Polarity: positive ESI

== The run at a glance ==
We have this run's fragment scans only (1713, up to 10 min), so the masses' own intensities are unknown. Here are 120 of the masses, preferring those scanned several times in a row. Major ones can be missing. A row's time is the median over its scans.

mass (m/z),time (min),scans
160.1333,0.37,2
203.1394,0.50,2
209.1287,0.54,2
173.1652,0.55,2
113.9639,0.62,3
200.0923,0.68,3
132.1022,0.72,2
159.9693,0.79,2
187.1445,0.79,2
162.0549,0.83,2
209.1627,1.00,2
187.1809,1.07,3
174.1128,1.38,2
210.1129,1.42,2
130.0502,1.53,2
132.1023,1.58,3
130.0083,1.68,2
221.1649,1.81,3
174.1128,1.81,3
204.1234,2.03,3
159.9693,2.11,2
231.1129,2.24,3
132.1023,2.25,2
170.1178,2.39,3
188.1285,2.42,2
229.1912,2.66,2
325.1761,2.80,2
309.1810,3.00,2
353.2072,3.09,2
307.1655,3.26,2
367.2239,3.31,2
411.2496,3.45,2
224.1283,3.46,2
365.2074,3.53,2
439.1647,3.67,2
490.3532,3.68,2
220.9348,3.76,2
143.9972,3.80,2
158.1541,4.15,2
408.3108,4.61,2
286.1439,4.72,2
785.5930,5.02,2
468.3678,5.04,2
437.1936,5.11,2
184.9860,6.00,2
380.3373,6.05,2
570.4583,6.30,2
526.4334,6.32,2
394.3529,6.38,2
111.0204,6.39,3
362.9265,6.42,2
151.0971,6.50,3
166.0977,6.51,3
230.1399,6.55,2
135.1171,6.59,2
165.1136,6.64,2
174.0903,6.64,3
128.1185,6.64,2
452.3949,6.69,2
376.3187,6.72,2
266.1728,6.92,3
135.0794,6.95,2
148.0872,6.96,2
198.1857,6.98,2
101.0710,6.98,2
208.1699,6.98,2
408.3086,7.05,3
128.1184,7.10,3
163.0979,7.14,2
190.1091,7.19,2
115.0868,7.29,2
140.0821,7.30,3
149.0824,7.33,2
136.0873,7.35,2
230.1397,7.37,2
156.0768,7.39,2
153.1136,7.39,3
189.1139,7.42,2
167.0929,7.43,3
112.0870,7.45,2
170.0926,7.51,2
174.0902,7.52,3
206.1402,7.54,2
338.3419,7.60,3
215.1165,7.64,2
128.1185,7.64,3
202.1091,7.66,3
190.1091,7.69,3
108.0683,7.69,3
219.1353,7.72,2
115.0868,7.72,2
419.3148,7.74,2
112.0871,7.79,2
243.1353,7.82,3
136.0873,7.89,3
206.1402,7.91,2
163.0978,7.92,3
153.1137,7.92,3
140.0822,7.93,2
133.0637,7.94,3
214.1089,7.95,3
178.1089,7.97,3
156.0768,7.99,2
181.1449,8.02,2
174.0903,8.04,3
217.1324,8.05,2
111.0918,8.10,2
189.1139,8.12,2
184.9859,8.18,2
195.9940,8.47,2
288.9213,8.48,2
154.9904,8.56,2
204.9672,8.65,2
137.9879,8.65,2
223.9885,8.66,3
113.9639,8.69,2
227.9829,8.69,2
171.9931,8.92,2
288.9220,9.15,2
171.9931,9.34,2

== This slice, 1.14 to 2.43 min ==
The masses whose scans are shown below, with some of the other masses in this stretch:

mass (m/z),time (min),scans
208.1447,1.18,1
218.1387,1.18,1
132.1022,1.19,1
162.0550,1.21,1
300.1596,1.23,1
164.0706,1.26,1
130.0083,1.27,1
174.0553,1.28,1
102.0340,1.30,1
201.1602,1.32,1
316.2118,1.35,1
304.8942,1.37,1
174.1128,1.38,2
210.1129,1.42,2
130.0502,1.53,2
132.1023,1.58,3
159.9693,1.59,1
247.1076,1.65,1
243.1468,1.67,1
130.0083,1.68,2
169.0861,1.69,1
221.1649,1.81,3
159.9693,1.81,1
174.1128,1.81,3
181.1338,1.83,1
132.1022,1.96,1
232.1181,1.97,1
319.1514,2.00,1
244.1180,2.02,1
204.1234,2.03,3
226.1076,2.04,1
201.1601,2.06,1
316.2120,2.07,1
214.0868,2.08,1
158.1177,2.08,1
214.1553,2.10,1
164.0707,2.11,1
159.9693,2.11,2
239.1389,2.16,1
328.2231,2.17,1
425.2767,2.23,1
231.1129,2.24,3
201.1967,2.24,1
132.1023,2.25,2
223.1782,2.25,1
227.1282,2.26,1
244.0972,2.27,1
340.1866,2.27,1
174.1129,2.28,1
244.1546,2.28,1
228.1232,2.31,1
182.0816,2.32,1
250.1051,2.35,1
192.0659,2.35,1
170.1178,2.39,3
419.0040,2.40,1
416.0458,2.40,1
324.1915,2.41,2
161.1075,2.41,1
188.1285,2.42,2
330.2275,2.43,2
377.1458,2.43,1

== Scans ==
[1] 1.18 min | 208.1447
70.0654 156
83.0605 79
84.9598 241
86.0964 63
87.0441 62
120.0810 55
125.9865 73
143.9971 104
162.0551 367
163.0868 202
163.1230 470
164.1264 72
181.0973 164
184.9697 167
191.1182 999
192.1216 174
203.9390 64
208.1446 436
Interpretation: Ion C11H18N3O+, likely [M+H]+ of C11H17N3O; structure open.
Annotated peaks: 70.0654 C4H8N+ | 83.0605 C4H7N2+ | 86.0964 C5H12N+ | 120.0810 C8H10N+ loss of C3H8N2O | 163.0868 C9H11N2O+ loss of C2H7N | 163.1230 C10H15N2+ loss of CH3NO | 191.1182 C11H15N2O+ loss of NH3 | 208.1446 C11H18N3O+ (precursor)

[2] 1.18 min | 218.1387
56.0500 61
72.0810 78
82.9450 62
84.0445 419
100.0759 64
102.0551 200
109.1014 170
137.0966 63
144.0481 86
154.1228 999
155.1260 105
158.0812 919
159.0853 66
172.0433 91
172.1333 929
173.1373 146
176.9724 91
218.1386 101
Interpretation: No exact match. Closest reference: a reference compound, CCCNC(CCC(=O)O)C(=O)O ([M+H]+ 190.1074), shifted by +28.0313 (+C2H4). Formula C10H19NO4, [M+H]+. Treat the relationship as a lead only.
Annotated peaks: 84.0445 C4H6NO+ | 102.0551 C4H8NO2+ | 154.1228 C9H16NO+ loss of CH2O2 + H2O | 158.0812 C7H12NO3+ loss of C3H8O | 172.1333 C9H18NO2+ loss of CH2O2 | 218.1386 C10H20NO4+ (precursor)

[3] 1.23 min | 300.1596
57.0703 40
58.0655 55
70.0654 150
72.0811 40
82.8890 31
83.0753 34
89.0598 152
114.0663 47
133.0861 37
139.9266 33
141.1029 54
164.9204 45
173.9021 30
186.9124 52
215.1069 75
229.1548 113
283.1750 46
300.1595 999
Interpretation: Best ion formula, uncertain: C18H22NO3+.
Annotated peaks: 57.0703 C4H9+ | 58.0655 C3H8N+ | 70.0654 C4H8N+ | 72.0811 C4H10N+ | 215.1069 C14H15O2+ loss of C4H7NO | 300.1595 C18H22NO3+ (precursor)

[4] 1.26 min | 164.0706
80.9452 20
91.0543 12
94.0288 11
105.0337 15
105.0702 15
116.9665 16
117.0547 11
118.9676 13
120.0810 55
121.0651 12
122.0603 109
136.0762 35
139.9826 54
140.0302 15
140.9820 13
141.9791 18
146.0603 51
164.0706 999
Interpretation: Ion C9H10NO2+, likely [M+H]+ of C9H9NO2; structure open.
Annotated peaks: 91.0543 C7H7+ loss of C2H3NO2 | 94.0288 C5H4NO+ loss of C4H6O | 105.0337 C7H5O+ loss of C2H5NO | 105.0702 C8H9+ loss of CHNO2 | 120.0810 C8H10N+ loss of CO2 | 121.0651 C8H9O+ loss of HNCO | 122.0603 C7H8NO+ loss of C2H2O | 136.0762 C8H10NO+ loss of CO | 146.0603 C9H8NO+ loss of H2O | 164.0706 C9H10NO2+ (precursor)

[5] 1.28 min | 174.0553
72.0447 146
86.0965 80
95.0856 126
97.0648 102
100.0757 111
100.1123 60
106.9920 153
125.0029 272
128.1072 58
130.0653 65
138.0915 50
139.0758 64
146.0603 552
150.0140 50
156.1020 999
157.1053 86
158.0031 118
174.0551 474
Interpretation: Ion C10H8NO2+, likely [M+H]+ of C10H7NO2; structure open. Much of the strong signal is not assigned to this ion.

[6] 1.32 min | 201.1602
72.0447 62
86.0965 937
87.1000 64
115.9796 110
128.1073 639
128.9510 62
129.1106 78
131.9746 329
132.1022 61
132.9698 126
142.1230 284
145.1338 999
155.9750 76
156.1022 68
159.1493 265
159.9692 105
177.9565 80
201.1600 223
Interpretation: C10H20N2O2, [M+H]+: CCC(=O)NCCCCCNC(C)=O or an isomer (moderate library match).
Annotated peaks: 72.0447 C3H6NO+ | 86.0965 C5H12N+ | 128.1073 C7H14NO+ loss of C3H7NO | 142.1230 C8H16NO+ loss of C2H5NO | 145.1338 C7H17N2O+ loss of C3H4O | 159.1493 C8H19N2O+ loss of C2H2O | 201.1600 C10H21N2O2+ (precursor)

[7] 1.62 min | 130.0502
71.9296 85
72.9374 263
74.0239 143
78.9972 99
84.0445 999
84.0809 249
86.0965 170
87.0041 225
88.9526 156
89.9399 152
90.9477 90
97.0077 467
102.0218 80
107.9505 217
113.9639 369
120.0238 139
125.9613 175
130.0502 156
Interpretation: Ion C5H8NO3+, likely [M+H]+ of C5H7NO3; structure open. Much of the strong signal is not assigned to this ion.

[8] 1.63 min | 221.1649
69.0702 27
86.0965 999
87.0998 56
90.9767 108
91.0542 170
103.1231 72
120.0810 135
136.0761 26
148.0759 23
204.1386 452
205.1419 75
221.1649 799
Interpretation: Ion C13H21N2O+, likely [M+H]+ of C13H20N2O; structure open. Likely class: Benzene and substituted derivatives.
Ranked candidates for C13H20N2O [M+H]+: N-(5-aminopentyl)-2-phenylacetamide, NCCCCCNC(=O)Cc1ccccc1 (in silico): 23% | other: 77%
Annotated peaks: 86.0965 C5H12N+ | 91.0542 C7H7+ | 103.1231 C5H15N2+ | 120.0810 C8H10N+ | 204.1386 C13H18NO+ loss of NH3 | 221.1649 C13H21N2O+ (precursor)

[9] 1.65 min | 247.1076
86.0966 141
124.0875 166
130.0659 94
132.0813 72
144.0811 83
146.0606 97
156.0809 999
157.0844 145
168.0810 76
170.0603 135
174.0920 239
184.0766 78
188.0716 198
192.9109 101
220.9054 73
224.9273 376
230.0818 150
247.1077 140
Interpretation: Ion C13H15N2O3+, likely [M+H]+ of C13H14N2O3; structure open.
Ranked candidates for C13H14N2O3 [M+H]+: O=C(O)C1Cc2c([nH]c3ccccc23)C(CO)N1: 28% | N-Acetyltryptophan, CC(=O)NC(Cc1c[nH]c2ccccc12)C(=O)O: 4% | other: 68%
Annotated peaks: 130.0659 C9H8N+ | 132.0813 C9H10N+ | 144.0811 C10H10N+ | 146.0606 C9H8NO+ | 156.0809 C11H10N+ loss of C2H5NO3 | 168.0810 C12H10N+ loss of CH5NO3 | 170.0603 C11H8NO+ loss of C2H7NO2 | 174.0920 C11H12NO+ loss of C2H3NO2 | 184.0766 C12H10NO+ loss of CH5NO2 | 188.0716 C11H10NO2+ loss of C2H5NO | 230.0818 C13H12NO3+ loss of NH3 | 247.1077 C13H15N2O3+ (precursor)

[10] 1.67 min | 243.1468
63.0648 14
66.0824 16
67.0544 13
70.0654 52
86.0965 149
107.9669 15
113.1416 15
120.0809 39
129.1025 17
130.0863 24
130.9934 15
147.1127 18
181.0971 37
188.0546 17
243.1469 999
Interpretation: [M+Na]+ of C13H20N2O; a weak lead is prilocaine, CCCNC(C)C(=O)Nc1ccccc1C or something close to it. Likely class: Carboxylic acids and derivatives.
Ranked candidates for C13H20N2O [M+Na]+: prilocaine, CCCNC(C)C(=O)Nc1ccccc1C: 33% | other: 67%
Annotated peaks: 67.0544 C5H7+ | 70.0654 C4H8N+ | 86.0965 C5H12N+ | 120.0809 C8H10N+ | 129.1025 C6H13N2O+ | 243.1469 C13H20N2NaO+ (precursor)

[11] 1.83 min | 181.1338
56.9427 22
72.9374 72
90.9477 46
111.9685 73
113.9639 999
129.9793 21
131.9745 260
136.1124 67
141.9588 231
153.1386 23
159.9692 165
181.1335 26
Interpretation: Best ion formula, uncertain: C10H17N2O+. This spectrum alone may not be enough to confirm it. Much of the strong signal is not assigned to this ion.

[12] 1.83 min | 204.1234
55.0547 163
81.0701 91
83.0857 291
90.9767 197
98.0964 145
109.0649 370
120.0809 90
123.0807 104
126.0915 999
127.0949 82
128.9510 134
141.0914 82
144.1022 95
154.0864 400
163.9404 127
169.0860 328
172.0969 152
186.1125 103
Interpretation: Composition C9H18NO4+; not identified further.
Annotated peaks: 55.0547 C4H7+ | 81.0701 C6H9+ | 83.0857 C6H11+ | 98.0964 C6H12N+ | 109.0649 C7H9O+ | 120.0809 C8H10N+ | 123.0807 C8H11O+ | 126.0915 C7H12NO+ loss of C2H6O3 | 141.0914 C8H13O2+ loss of CH5NO2 | 144.1022 C7H14NO2+ loss of C2H4O2 | 154.0864 C8H12NO2+ | 169.0860 C9H13O3+ loss of H2O + NH3 | 172.0969 C8H14NO3+ loss of CH4O | 186.1125 C9H16NO3+ loss of H2O

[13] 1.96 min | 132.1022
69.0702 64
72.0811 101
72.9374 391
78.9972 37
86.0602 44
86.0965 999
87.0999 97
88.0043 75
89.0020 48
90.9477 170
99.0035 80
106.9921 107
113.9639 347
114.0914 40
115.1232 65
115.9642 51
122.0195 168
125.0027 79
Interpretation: Ion C6H14NO2+, likely [M+H]+ of C6H13NO2; structure open. Much of the strong signal is not assigned to this ion.

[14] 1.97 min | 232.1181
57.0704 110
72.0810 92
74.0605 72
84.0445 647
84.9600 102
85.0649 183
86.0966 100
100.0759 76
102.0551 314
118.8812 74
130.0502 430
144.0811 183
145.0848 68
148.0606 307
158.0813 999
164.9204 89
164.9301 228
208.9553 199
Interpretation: Ion C10H18NO5+, likely [M+H]+ of C10H17NO5; structure open. Likely class: Carboxylic acids and derivatives.
Ranked candidates for C10H17NO5 [M+H]+: CC(C)CC(=O)NC(CCC(=O)O)C(=O)O: 19% | Glu-C5:0, CCCCC(=O)NC(CCC(=O)O)C(=O)O (in silico): 6% | other: 75%
Annotated peaks: 57.0704 C4H9+ | 72.0810 C4H10N+ | 74.0605 C3H8NO+ | 84.0445 C4H6NO+ | 85.0649 C5H9O+ | 86.0966 C5H12N+ | 100.0759 C5H10NO+ | 102.0551 C4H8NO2+ | 130.0502 C5H8NO3+ | 148.0606 C5H10NO4+ loss of C5H8O | 158.0813 C7H12NO3+ loss of C3H6O2

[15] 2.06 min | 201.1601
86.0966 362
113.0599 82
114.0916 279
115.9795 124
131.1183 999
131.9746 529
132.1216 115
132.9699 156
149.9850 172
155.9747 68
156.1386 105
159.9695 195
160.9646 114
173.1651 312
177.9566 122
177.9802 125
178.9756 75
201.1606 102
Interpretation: Ion C10H21N2O2+, likely [M+H]+ of C10H20N2O2; structure open.
Annotated peaks: 86.0966 C5H12N+ | 113.0599 C6H9O2+ loss of C4H12N2 | 114.0916 C6H12NO+ loss of C4H9NO | 131.1183 C6H15N2O+ loss of C4H6O | 156.1386 C9H18NO+ loss of CH3NO | 173.1651 C9H21N2O+ loss of CO | 201.1606 C10H21N2O2+ (precursor)

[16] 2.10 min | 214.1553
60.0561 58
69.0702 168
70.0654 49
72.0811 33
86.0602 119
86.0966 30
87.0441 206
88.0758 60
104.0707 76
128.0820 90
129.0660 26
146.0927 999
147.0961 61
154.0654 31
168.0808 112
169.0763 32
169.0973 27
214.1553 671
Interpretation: Ion C10H20N3O2+, likely [M+H]+ of C10H19N3O2; structure open.
Ranked candidates for C10H19N3O2 [M+H]+: N-(3-carboxypropyl)-N-(3-methyl-2-butenyl) guanidine, CC(C)=CCN(CCCC(=O)O)C(=N)N: 20% | CC(C)=CCNC(N)=NCCCC(=O)O: 10% | CC(C)=CCOC(=O)CCCN=C(N)N (in silico): 6% | other: 64%
Annotated peaks: 69.0702 C5H9+ | 70.0654 C4H8N+ | 86.0602 C4H8NO+ | 87.0441 C4H7O2+ | 88.0758 C4H10NO+ | 104.0707 C4H10NO2+ | 128.0820 C5H10N3O+ loss of C5H10O | 146.0927 C5H12N3O2+ loss of C5H8 | 214.1553 C10H20N3O2+ (precursor)

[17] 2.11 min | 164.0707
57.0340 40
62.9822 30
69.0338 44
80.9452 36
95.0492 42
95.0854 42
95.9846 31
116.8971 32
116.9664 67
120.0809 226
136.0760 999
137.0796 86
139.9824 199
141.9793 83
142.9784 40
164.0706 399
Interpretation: [M+H-H2O]+ of C9H11NO3; a weak lead is Tyrosine, NC(Cc1ccc(O)cc1)C(=O)O or something close to it.
Annotated peaks: 69.0338 C4H5O+ loss of C5H5NO | 95.0492 C6H7O+ loss of C3H3NO | 120.0809 C8H10N+ loss of CO2 | 136.0760 C8H10NO+ loss of CO | 164.0706 C9H10NO2+ (precursor)

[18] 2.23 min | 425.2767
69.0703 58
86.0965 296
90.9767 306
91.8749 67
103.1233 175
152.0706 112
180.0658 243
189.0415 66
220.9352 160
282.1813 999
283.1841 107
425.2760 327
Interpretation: Best ion formula, uncertain: C21H37N4O5+. Another ion of the same compound would help confirm this.
Annotated peaks: 69.0703 C5H9+ | 86.0965 C5H12N+ | 103.1233 C5H15N2+ | 152.0706 C8H10NO2+ | 180.0658 C9H10NO3+ | 189.0415 C8H5N4O2+ | 282.1813 C14H24N3O3+ | 425.2760 C21H37N4O5+ (precursor)

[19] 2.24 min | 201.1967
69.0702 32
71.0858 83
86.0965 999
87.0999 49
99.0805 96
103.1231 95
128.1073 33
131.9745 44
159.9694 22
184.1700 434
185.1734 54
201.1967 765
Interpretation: [M+H]+ of C11H24N2O; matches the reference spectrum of CCCCCC(=O)NCCCCCN. Regioisomers cannot be ruled out by MS2.
Annotated peaks: 69.0702 C5H9+ | 71.0858 C5H11+ from *CCCCC | 86.0965 C5H12N+ from *CCCCCN | 99.0805 C6H11O+ from *C(=O)CCCCC | 103.1231 C5H15N2+ from *NCCCCCN | 128.1073 C7H14NO+ from *CNC(=O)CCCCC | 184.1700 C11H22NO+ loss of NH3 | 201.1967 C11H25N2O+ (precursor)

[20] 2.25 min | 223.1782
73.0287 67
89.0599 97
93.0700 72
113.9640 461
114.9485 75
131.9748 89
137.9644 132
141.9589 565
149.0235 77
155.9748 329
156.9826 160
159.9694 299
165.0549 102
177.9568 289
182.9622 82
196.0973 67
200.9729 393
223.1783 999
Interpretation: Appears at about the same time as scan 19, and the two masses fit one molecule, C11H24N2O, as [M+H]+ there and [M+Na]+ here. That would make the ion C11H24N2NaO+.

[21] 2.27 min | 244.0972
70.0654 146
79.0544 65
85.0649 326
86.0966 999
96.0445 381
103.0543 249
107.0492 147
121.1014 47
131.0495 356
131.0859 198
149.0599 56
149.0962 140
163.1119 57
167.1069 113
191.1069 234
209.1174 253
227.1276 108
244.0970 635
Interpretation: Best ion formula, uncertain: C14H14NO3+. Another ion of the same compound would help confirm this.

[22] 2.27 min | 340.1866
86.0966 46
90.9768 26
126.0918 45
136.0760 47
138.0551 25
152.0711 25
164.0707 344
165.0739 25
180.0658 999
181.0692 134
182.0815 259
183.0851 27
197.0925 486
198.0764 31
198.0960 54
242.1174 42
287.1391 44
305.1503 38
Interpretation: Best ion formula, uncertain: C16H26N3O5+.
Annotated peaks: 86.0966 C5H12N+ | 126.0918 C7H12NO+ | 136.0760 C8H10NO+ | 164.0707 C9H10NO2+ | 180.0658 C9H10NO3+ | 182.0815 C9H12NO3+ | 197.0925 C9H13N2O3+ | 242.1174 C15H16NO2+ | 287.1391 C16H19N2O3+ loss of 2 H2O + NH3

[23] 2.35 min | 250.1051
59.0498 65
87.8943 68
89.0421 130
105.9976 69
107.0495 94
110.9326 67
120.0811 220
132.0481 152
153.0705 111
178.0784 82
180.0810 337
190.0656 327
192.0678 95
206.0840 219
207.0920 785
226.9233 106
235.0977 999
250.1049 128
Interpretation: Composition C11H17NNaO4+; not identified further. Another ion of the same compound would help confirm this. Much of the strong signal is not assigned to this ion.

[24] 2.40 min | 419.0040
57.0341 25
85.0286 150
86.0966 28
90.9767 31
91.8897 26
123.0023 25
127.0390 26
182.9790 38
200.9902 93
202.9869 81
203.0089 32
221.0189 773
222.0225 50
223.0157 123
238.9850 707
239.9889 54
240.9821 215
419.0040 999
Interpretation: Likely Sucralose, OCC1OC(OC2(CCl)OC(CCl)C(O)C2O)C(O)C(O)C1Cl or a close isomer (C12H19Cl3O8, [M+Na]+). Likely class: Organooxygen compounds.
Annotated peaks: 85.0286 C4H5O2+ | 203.0089 C6H9ClNaO4+ | 221.0189 C6H11ClNaO5+ | 223.0157 C11H8ClO3+ | 238.9850 C6H10Cl2NaO4+ | 240.9821 C11H7Cl2O2+ | 419.0040 C12H19Cl3NaO8+ (precursor)

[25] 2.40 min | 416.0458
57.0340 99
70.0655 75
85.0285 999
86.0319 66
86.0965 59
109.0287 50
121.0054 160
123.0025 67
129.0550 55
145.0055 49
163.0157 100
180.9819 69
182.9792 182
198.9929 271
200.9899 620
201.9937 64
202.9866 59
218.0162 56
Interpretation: Fragments with one fitting formula: 129.0550 C6H9O3+, 109.0287 C6H5O2+, 86.0965 C5H12N+, 85.0285 C4H5O2+, 70.0655 C4H8N+, 57.0340 C3H5O+. No confident formula. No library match.

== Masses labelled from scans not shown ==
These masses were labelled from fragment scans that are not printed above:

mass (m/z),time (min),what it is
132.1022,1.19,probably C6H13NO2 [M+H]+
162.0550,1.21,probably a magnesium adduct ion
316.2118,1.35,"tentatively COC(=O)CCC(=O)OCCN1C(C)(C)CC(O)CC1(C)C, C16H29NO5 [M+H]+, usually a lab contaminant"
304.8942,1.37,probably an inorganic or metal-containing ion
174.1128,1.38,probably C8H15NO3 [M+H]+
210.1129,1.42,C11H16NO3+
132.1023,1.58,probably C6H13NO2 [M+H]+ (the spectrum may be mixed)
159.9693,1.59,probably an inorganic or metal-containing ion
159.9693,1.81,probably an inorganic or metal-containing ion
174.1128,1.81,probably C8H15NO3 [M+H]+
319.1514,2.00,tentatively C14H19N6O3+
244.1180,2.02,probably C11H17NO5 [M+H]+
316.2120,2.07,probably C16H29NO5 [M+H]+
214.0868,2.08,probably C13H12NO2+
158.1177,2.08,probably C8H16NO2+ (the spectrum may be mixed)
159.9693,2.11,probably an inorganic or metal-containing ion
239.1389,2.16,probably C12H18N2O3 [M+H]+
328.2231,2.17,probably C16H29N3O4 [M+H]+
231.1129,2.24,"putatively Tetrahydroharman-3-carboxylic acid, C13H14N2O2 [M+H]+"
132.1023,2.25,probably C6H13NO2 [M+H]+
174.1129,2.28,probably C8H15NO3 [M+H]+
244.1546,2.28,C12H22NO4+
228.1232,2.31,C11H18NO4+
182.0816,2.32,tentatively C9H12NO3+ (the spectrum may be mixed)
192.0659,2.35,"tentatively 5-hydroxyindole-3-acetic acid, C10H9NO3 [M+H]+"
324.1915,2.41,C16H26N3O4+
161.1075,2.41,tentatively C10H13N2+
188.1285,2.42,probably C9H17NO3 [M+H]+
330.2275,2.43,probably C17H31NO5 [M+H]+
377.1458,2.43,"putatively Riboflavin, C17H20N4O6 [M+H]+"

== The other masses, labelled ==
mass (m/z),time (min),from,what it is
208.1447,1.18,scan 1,probably C11H17N3O [M+H]+
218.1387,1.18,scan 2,probably C10H19NO4 [M+H]+
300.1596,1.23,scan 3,tentatively C18H22NO3+
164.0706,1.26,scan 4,probably C9H9NO2 [M+H]+
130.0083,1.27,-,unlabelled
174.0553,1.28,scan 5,probably C10H7NO2 [M+H]+ (the spectrum may be mixed)
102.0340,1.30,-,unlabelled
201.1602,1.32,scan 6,"tentatively CCC(=O)NCCCCCNC(C)=O or an isomer, C10H20N2O2 [M+H]+"
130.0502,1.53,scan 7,probably C5H7NO3 [M+H]+ (the spectrum may be mixed)
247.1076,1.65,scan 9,probably C13H14N2O3 [M+H]+
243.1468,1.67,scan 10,"tentatively prilocaine or an isomer, C13H20N2O [M+Na]+"
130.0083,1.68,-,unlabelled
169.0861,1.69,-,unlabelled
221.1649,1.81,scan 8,probably C13H20N2O [M+H]+
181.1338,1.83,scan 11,tentatively C10H17N2O+ (the spectrum may be mixed)
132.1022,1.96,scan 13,probably C6H13NO2 [M+H]+ (the spectrum may be mixed)
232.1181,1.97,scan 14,probably C10H17NO5 [M+H]+
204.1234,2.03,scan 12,C9H18NO4+
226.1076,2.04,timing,probably [M+H-H2O]+ of the molecule that gives 244.1180 (C11H17NO5)
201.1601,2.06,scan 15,probably C10H20N2O2 [M+H]+
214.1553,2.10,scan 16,probably C10H19N3O2 [M+H]+
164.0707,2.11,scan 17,"tentatively Tyrosine or an isomer, C9H11NO3 [M+H-H2O]+"
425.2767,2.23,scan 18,tentatively C21H37N4O5+
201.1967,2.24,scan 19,"putatively CCCCCC(=O)NCCCCCN, C11H24N2O [M+H]+"
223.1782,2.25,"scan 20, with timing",probably [M+Na]+ of the molecule that gives 201.1967 (putatively CCCCCC(=O)NCCCCCN)
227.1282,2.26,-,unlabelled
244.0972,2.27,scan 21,tentatively C14H14NO3+
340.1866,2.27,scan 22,tentatively C16H26N3O5+
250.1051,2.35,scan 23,probably C11H17NNaO4+ (the spectrum may be mixed)
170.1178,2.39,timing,probably [M+H-H2O]+ of the molecule that gives 188.1285 (C9H17NO3)
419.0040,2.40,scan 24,"likely Sucralose or an isomer, C12H19Cl3O8 [M+Na]+"
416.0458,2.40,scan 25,unlabelled

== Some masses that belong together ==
- At 2.02 min, 2 masses probably come from one molecule, C11H17NO5: 244.1180 [M+H]+ and 226.1076 [M+H-H2O]+.
- At 2.24 min, 2 masses probably come from one molecule, putatively CCCCCC(=O)NCCCCCN (C11H24N2O): 201.1967 [M+H]+ and 223.1782 [M+Na]+.
- At 2.42 min, 2 masses probably come from one molecule, C9H17NO3: 188.1285 [M+H]+ and 170.1178 [M+H-H2O]+.